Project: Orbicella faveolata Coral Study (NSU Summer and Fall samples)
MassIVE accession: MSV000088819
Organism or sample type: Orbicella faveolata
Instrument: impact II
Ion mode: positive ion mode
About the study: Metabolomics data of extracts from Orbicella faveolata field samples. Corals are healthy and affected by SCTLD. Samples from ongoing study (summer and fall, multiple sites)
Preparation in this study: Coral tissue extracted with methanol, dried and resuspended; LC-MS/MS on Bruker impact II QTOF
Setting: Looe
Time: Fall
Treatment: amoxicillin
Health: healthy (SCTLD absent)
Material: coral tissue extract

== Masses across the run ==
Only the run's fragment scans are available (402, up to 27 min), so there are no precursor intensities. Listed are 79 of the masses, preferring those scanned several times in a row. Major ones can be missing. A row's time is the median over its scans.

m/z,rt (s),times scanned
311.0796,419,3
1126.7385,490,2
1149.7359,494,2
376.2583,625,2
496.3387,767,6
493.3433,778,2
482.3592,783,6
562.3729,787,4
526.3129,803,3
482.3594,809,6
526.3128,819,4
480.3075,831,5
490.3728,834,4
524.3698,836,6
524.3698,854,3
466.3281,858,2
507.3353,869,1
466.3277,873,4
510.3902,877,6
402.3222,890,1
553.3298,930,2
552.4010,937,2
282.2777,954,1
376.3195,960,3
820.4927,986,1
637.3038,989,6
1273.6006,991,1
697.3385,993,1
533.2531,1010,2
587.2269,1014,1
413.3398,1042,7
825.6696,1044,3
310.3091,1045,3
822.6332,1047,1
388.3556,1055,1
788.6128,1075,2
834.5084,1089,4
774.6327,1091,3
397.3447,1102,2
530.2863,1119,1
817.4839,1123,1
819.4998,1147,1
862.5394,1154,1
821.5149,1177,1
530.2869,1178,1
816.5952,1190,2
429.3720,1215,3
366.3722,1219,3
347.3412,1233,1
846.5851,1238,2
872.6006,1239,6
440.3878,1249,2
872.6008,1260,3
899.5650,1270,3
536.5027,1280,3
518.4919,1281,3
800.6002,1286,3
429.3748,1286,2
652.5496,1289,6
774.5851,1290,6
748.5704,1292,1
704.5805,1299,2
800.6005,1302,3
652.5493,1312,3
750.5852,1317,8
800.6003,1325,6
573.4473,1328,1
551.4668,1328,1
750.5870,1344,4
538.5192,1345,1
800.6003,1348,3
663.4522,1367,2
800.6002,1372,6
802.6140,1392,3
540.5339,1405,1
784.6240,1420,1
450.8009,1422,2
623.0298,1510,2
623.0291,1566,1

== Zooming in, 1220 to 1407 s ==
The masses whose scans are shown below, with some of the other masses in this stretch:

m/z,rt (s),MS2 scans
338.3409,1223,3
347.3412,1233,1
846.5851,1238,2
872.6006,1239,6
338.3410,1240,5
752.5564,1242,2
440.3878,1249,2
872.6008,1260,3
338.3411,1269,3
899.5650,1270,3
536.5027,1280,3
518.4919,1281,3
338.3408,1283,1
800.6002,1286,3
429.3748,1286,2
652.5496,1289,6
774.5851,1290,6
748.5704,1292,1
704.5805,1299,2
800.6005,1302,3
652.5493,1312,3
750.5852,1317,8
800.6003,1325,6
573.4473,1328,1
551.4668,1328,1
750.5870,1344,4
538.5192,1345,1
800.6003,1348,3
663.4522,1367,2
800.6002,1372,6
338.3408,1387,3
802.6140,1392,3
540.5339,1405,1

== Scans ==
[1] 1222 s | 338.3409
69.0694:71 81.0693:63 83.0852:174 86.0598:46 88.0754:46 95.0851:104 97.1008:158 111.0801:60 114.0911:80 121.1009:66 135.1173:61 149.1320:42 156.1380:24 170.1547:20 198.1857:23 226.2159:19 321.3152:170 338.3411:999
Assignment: Ion C22H44NO+, likely [M+H]+ of C22H43NO; structure open. Class: Fatty Acyls.
Peak assignments: 69.0694: C5H9+; 81.0693: C6H9+; 83.0852: C6H11+; 86.0598: C4H8NO+; 88.0754: C4H10NO+; 95.0851: C7H11+; 97.1008: C7H13+; 111.0801: C7H11O+; 114.0911: C6H12NO+; 121.1009: C9H13+; 135.1173: C10H15+; 149.1320: C11H17+; 156.1380: C9H18NO+ loss of C13H26; 198.1857: C12H24NO+ loss of C10H20; 226.2159: C14H28NO+ loss of C8H16; 321.3152: C22H41O+ loss of NH3; 338.3411: precursor

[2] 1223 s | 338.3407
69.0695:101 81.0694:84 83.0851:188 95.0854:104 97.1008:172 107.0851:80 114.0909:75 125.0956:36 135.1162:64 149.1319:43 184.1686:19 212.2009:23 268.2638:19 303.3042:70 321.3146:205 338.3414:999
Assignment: Ion C22H44NO+, likely [M+H]+ of C22H43NO; structure open. Class: Fatty Acyls.
Peak assignments: 69.0695: C5H9+; 81.0694: C6H9+; 83.0851: C6H11+; 95.0854: C7H11+; 97.1008: C7H13+; 107.0851: C8H11+; 114.0909: C6H12NO+; 125.0956: C8H13O+; 135.1162: C10H15+; 149.1319: C11H17+; 184.1686: C11H22NO+ loss of C11H22; 212.2009: C13H26NO+ loss of C9H18; 268.2638: C17H34NO+ loss of C5H10; 303.3042: C22H39+ loss of H2O + NH3; 321.3146: C22H41O+ loss of NH3; 338.3414: precursor

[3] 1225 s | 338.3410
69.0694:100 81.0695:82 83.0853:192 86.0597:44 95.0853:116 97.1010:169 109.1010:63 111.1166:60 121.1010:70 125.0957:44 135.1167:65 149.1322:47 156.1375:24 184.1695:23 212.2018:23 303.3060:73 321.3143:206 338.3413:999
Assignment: Ion C22H44NO+, likely [M+H]+ of C22H43NO; structure open. Class: Fatty Acyls.
Peak assignments: 69.0694: C5H9+; 81.0695: C6H9+; 83.0853: C6H11+; 86.0597: C4H8NO+; 95.0853: C7H11+; 97.1010: C7H13+; 109.1010: C8H13+; 111.1166: C8H15+; 121.1010: C9H13+; 125.0957: C8H13O+; 135.1167: C10H15+; 149.1322: C11H17+; 156.1375: C9H18NO+ loss of C13H26; 184.1695: C11H22NO+ loss of C11H22; 321.3143: C22H41O+ loss of NH3; 338.3413: precursor

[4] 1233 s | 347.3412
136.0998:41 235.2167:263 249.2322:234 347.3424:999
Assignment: Best ion formula, uncertain: C23H43N2+. A better scan would help confirm this.
Peak assignments: 136.0998: C8H12N2+•; 235.2167: C15H27N2+ loss of C8H16; 249.2322: C16H29N2+ loss of C7H14; 347.3424: precursor

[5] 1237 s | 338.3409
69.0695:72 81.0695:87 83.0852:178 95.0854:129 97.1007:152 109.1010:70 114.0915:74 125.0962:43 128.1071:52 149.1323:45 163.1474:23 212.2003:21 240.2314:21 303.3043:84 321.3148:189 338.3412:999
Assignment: Ion C22H44NO+, likely [M+H]+ of C22H43NO; structure open. Class: Fatty Acyls.
Peak assignments: 69.0695: C5H9+; 81.0695: C6H9+; 83.0852: C6H11+; 95.0854: C7H11+; 97.1007: C7H13+; 109.1010: C8H13+; 114.0915: C6H12NO+; 125.0962: C8H13O+; 128.1071: C7H14NO+; 149.1323: C11H17+; 163.1474: C12H19+; 212.2003: C13H26NO+ loss of C9H18; 240.2314: C15H30NO+ loss of C7H14; 303.3043: C22H39+ loss of H2O + NH3; 321.3148: C22H41O+ loss of NH3; 338.3412: precursor

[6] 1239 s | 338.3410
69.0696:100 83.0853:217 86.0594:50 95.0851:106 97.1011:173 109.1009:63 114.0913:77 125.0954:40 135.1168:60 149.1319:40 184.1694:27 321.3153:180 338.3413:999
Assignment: Ion C22H44NO+, likely [M+H]+ of C22H43NO; structure open. Class: Fatty Acyls.
Peak assignments: 69.0696: C5H9+; 83.0853: C6H11+; 86.0594: C4H8NO+; 95.0851: C7H11+; 97.1011: C7H13+; 109.1009: C8H13+; 114.0913: C6H12NO+; 125.0954: C8H13O+; 135.1168: C10H15+; 149.1319: C11H17+; 184.1694: C11H22NO+ loss of C11H22; 321.3153: C22H41O+ loss of NH3; 338.3413: precursor

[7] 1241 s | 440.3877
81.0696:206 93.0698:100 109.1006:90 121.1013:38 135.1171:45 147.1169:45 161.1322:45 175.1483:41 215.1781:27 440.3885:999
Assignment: Level 4: C30H49NO | [M+H]+.
Peak assignments: 81.0696: C6H9+; 93.0698: C7H9+; 109.1006: C8H13+; 121.1013: C9H13+; 135.1171: C10H15+; 147.1169: C11H15+; 161.1322: C12H17+; 175.1483: C13H19+; 215.1781: C16H23+; 440.3885: precursor

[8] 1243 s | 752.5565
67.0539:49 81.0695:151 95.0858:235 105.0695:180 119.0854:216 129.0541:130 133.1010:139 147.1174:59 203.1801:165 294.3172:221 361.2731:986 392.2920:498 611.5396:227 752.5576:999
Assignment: Ion C43H79NO7P+, likely [M+H]+ of C43H78NO7P; structure open. Class: Glycerophospholipids.
Peak assignments: 67.0539: C5H7+; 81.0695: C6H9+; 95.0858: C7H11+; 105.0695: C8H9+; 119.0854: C9H11+; 129.0541: C6H9O3+; 133.1010: C10H13+; 361.2731: C23H37O3+; 611.5396: C41H71O3+ loss of C2H8NO4P; 752.5576: precursor

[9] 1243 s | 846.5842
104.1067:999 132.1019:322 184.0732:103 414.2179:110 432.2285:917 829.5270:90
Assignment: Best ion formula, uncertain: C52H80NO8+.
Peak assignments: 104.1067: C5H14NO+; 132.1019: C6H14NO2+

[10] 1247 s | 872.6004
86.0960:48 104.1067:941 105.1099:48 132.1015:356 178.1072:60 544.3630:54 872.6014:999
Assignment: Best ion formula, uncertain: C54H82NO8+.
Peak assignments: 86.0960: C5H12N+; 104.1067: C5H14NO+; 132.1015: C6H14NO2+; 178.1072: C7H16NO4+; 544.3630: C32H50NO6+; 872.6014: precursor

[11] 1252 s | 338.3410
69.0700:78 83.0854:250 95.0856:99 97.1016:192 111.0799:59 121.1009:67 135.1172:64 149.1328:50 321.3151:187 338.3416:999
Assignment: The ion is C22H44NO+. Class: Fatty Acyls.
Peak assignments: 69.0700: C5H9+; 83.0854: C6H11+; 95.0856: C7H11+; 97.1016: C7H13+; 111.0799: C7H11O+; 121.1009: C9H13+; 135.1172: C10H15+; 149.1328: C11H17+; 321.3151: C22H41O+ loss of NH3; 338.3416: precursor

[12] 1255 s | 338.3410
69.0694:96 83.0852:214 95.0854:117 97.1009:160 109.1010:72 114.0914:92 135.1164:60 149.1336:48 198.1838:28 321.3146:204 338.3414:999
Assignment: Ion C22H44NO+, likely [M+H]+ of C22H43NO; structure open. Class: Fatty Acyls.
Peak assignments: 69.0694: C5H9+; 83.0852: C6H11+; 95.0854: C7H11+; 97.1009: C7H13+; 109.1010: C8H13+; 114.0914: C6H12NO+; 135.1164: C10H15+; 198.1838: C12H24NO+ loss of C10H20; 321.3146: C22H41O+ loss of NH3; 338.3414: precursor

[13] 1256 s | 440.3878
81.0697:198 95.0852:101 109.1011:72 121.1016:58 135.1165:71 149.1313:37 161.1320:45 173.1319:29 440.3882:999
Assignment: Best formula C30H49NO as [M+H]+; not identified further.
Peak assignments: 81.0697: C6H9+; 95.0852: C7H11+; 109.1011: C8H13+; 121.1016: C9H13+; 135.1165: C10H15+; 149.1313: C11H17+; 161.1320: C12H17+; 173.1319: C13H17+; 440.3882: precursor

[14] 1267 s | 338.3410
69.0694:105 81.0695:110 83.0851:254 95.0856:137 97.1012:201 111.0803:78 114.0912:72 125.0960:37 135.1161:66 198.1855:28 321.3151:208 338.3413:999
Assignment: Ion C22H44NO+, likely [M+H]+ of C22H43NO; structure open. Class: Fatty Acyls.
Peak assignments: 69.0694: C5H9+; 81.0695: C6H9+; 83.0851: C6H11+; 95.0856: C7H11+; 97.1012: C7H13+; 111.0803: C7H11O+; 114.0912: C6H12NO+; 125.0960: C8H13O+; 135.1161: C10H15+; 198.1855: C12H24NO+ loss of C10H20; 321.3151: C22H41O+ loss of NH3; 338.3413: precursor

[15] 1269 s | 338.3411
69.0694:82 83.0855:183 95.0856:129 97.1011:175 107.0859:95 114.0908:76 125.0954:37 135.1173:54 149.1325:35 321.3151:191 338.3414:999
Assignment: Ion C22H44NO+, likely [M+H]+ of C22H43NO; structure open. Class: Fatty Acyls.
Peak assignments: 69.0694: C5H9+; 83.0855: C6H11+; 95.0856: C7H11+; 97.1011: C7H13+; 107.0859: C8H11+; 114.0908: C6H12NO+; 125.0954: C8H13O+; 135.1173: C10H15+; 149.1325: C11H17+; 321.3151: C22H41O+ loss of NH3; 338.3414: precursor

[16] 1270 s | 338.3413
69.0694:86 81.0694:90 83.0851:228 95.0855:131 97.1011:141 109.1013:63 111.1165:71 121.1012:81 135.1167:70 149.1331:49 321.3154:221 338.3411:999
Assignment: The ion is C22H44NO+. Class: Fatty Acyls.
Peak assignments: 69.0694: C5H9+; 81.0694: C6H9+; 83.0851: C6H11+; 95.0855: C7H11+; 97.1011: C7H13+; 109.1013: C8H13+; 111.1165: C8H15+; 121.1012: C9H13+; 135.1167: C10H15+; 321.3154: C22H41O+ loss of NH3; 338.3411: precursor

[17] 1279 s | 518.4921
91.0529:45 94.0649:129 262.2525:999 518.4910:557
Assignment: The ion is C34H64NO2+.
Peak assignments: 91.0529: C7H7+; 94.0649: C6H8N+; 262.2525: C18H32N+; 518.4910: precursor

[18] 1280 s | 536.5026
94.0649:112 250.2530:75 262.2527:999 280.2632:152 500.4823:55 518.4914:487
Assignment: Ion C34H66NO3+, likely [M+H]+ of C34H65NO3; structure open.
Peak assignments: 94.0649: C6H8N+; 250.2530: C17H32N+; 262.2527: C18H32N+; 280.2632: C18H34NO+; 500.4823: C34H62NO+ loss of 2 H2O; 518.4914: C34H64NO2+ loss of H2O

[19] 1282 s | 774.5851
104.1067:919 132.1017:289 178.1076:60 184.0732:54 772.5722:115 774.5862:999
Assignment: Best ion formula, uncertain: C46H80NO8+.
Peak assignments: 104.1067: C5H14NO+; 132.1017: C6H14NO2+; 178.1076: C7H16NO4+; 774.5862: precursor

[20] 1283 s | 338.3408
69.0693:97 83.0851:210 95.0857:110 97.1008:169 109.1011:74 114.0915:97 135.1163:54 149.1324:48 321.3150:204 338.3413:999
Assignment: Ion C22H44NO+, likely [M+H]+ of C22H43NO; structure open. Class: Fatty Acyls.
Peak assignments: 69.0693: C5H9+; 83.0851: C6H11+; 95.0857: C7H11+; 97.1008: C7H13+; 109.1011: C8H13+; 114.0915: C6H12NO+; 135.1163: C10H15+; 149.1324: C11H17+; 321.3150: C22H41O+ loss of NH3; 338.3413: precursor

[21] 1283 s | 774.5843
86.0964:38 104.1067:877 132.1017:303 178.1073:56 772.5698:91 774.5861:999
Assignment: Best ion formula, uncertain: C46H80NO8+.
Peak assignments: 86.0964: C5H12N+; 104.1067: C5H14NO+; 132.1017: C6H14NO2+; 178.1073: C7H16NO4+; 774.5861: precursor

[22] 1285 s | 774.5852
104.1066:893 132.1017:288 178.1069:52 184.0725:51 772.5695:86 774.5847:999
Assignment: Best ion formula, uncertain: C46H80NO8+.
Peak assignments: 104.1066: C5H14NO+; 132.1017: C6H14NO2+; 178.1069: C7H16NO4+; 774.5847: precursor

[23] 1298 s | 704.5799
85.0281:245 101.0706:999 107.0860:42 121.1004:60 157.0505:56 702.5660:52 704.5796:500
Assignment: Low-mass fragments fit 121.1004 C9H13+, 101.0706 C4H9N2O+, 85.0281 C4H5O2+.

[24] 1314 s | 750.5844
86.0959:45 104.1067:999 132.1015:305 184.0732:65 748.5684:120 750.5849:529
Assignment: Ion C44H80NO8+, likely [M+H]+ of C44H79NO8; structure open. Class: Glycerolipids.
Peak assignments: 86.0959: C5H12N+; 104.1067: C5H14NO+; 132.1015: C6H14NO2+; 750.5849: precursor

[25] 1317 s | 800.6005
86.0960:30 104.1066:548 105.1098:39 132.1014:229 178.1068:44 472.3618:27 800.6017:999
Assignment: Best ion formula, uncertain: C48H82NO8+.
Peak assignments: 86.0960: C5H12N+; 104.1066: C5H14NO+; 132.1014: C6H14NO2+; 178.1068: C7H16NO4+; 472.3618: C26H50NO6+; 800.6017: precursor

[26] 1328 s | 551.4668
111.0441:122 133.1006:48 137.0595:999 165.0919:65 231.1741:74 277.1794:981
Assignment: Formula candidates: C34H63O5+ 0.86. If C34H63O5+: fragment formulas: 277.1794 C17H25O3+, 231.1741 C16H23O+, 137.0595 C8H9O2+, 133.1006 C10H13+, 111.0441 C6H7O2+.

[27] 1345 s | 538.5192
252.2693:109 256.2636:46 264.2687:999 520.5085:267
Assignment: Tentatively the lipid Cer 34:1;O2 (C34H67NO3, [M+H]+).
Peak assignments: 256.2636: C16H34NO+; 264.2687: C18H34N+; 520.5085: C34H66NO2+ loss of H2O

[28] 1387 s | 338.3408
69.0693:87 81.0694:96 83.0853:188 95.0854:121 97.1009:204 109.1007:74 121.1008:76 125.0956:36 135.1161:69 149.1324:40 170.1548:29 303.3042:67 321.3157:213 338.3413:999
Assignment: The ion is C22H44NO+. Class: Fatty Acyls.
Peak assignments: 69.0693: C5H9+; 81.0694: C6H9+; 83.0853: C6H11+; 95.0854: C7H11+; 97.1009: C7H13+; 109.1007: C8H13+; 121.1008: C9H13+; 125.0956: C8H13O+; 135.1161: C10H15+; 149.1324: C11H17+; 303.3042: C22H39+ loss of H2O + NH3; 321.3157: C22H41O+ loss of NH3; 338.3413: precursor

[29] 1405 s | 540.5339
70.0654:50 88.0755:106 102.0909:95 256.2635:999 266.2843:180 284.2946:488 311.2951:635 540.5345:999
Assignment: The ion is C34H70NO3+.
Peak assignments: 70.0654: C4H8N+; 88.0755: C4H10NO+; 102.0909: C5H12NO+; 256.2635: C16H34NO+; 266.2843: C18H36N+; 284.2946: C18H38NO+; 311.2951: C20H39O2+; 540.5345: precursor

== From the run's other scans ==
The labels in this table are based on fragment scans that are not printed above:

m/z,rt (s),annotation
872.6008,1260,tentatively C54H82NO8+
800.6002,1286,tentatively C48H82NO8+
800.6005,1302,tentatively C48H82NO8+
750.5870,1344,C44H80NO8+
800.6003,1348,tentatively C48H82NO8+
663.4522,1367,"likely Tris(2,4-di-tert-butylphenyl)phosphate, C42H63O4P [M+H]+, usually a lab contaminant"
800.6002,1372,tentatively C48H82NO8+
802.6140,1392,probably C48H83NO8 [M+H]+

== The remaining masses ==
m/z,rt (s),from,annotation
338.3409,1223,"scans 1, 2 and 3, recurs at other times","probably C22H43NO [M+H]+ (perhaps background, or a peak's tail)"
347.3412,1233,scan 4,tentatively C23H43N2+
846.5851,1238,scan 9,tentatively C52H80NO8+
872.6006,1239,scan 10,tentatively C54H82NO8+
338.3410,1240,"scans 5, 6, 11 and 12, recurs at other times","probably C22H43NO [M+H]+ (perhaps background, or a peak's tail)"
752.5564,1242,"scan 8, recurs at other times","probably C43H78NO7P [M+H]+ (perhaps background, or a peak's tail)"
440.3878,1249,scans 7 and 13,probably C30H49NO [M+H]+
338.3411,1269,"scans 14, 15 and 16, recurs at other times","probably C22H43NO [M+H]+ (perhaps background, or a peak's tail)"
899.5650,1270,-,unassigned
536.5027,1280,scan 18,probably C34H65NO3 [M+H]+
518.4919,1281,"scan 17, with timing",probably [M+H-H2O]+ of the molecule that gives 536.5027 (C34H65NO3)
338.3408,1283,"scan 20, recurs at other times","probably C22H43NO [M+H]+ (perhaps background, or a peak's tail)"
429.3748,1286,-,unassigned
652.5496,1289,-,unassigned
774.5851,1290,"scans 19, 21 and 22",tentatively C46H80NO8+
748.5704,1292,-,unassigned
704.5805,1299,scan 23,unassigned
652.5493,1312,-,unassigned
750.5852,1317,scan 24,probably C44H79NO8 [M+H]+
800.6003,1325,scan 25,tentatively C48H82NO8+
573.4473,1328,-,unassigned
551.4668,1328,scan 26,unassigned
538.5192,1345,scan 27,"tentatively Cer 34:1;O2, C34H67NO3 [M+H]+"
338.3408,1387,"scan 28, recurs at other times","C22H44NO+ (perhaps background, or a peak's tail)"
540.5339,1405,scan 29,C34H70NO3+

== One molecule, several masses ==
- At 1280 s, 2 masses probably come from one molecule, C34H65NO3: 536.5027 [M+H]+ and 518.4919 [M+H-H2O]+.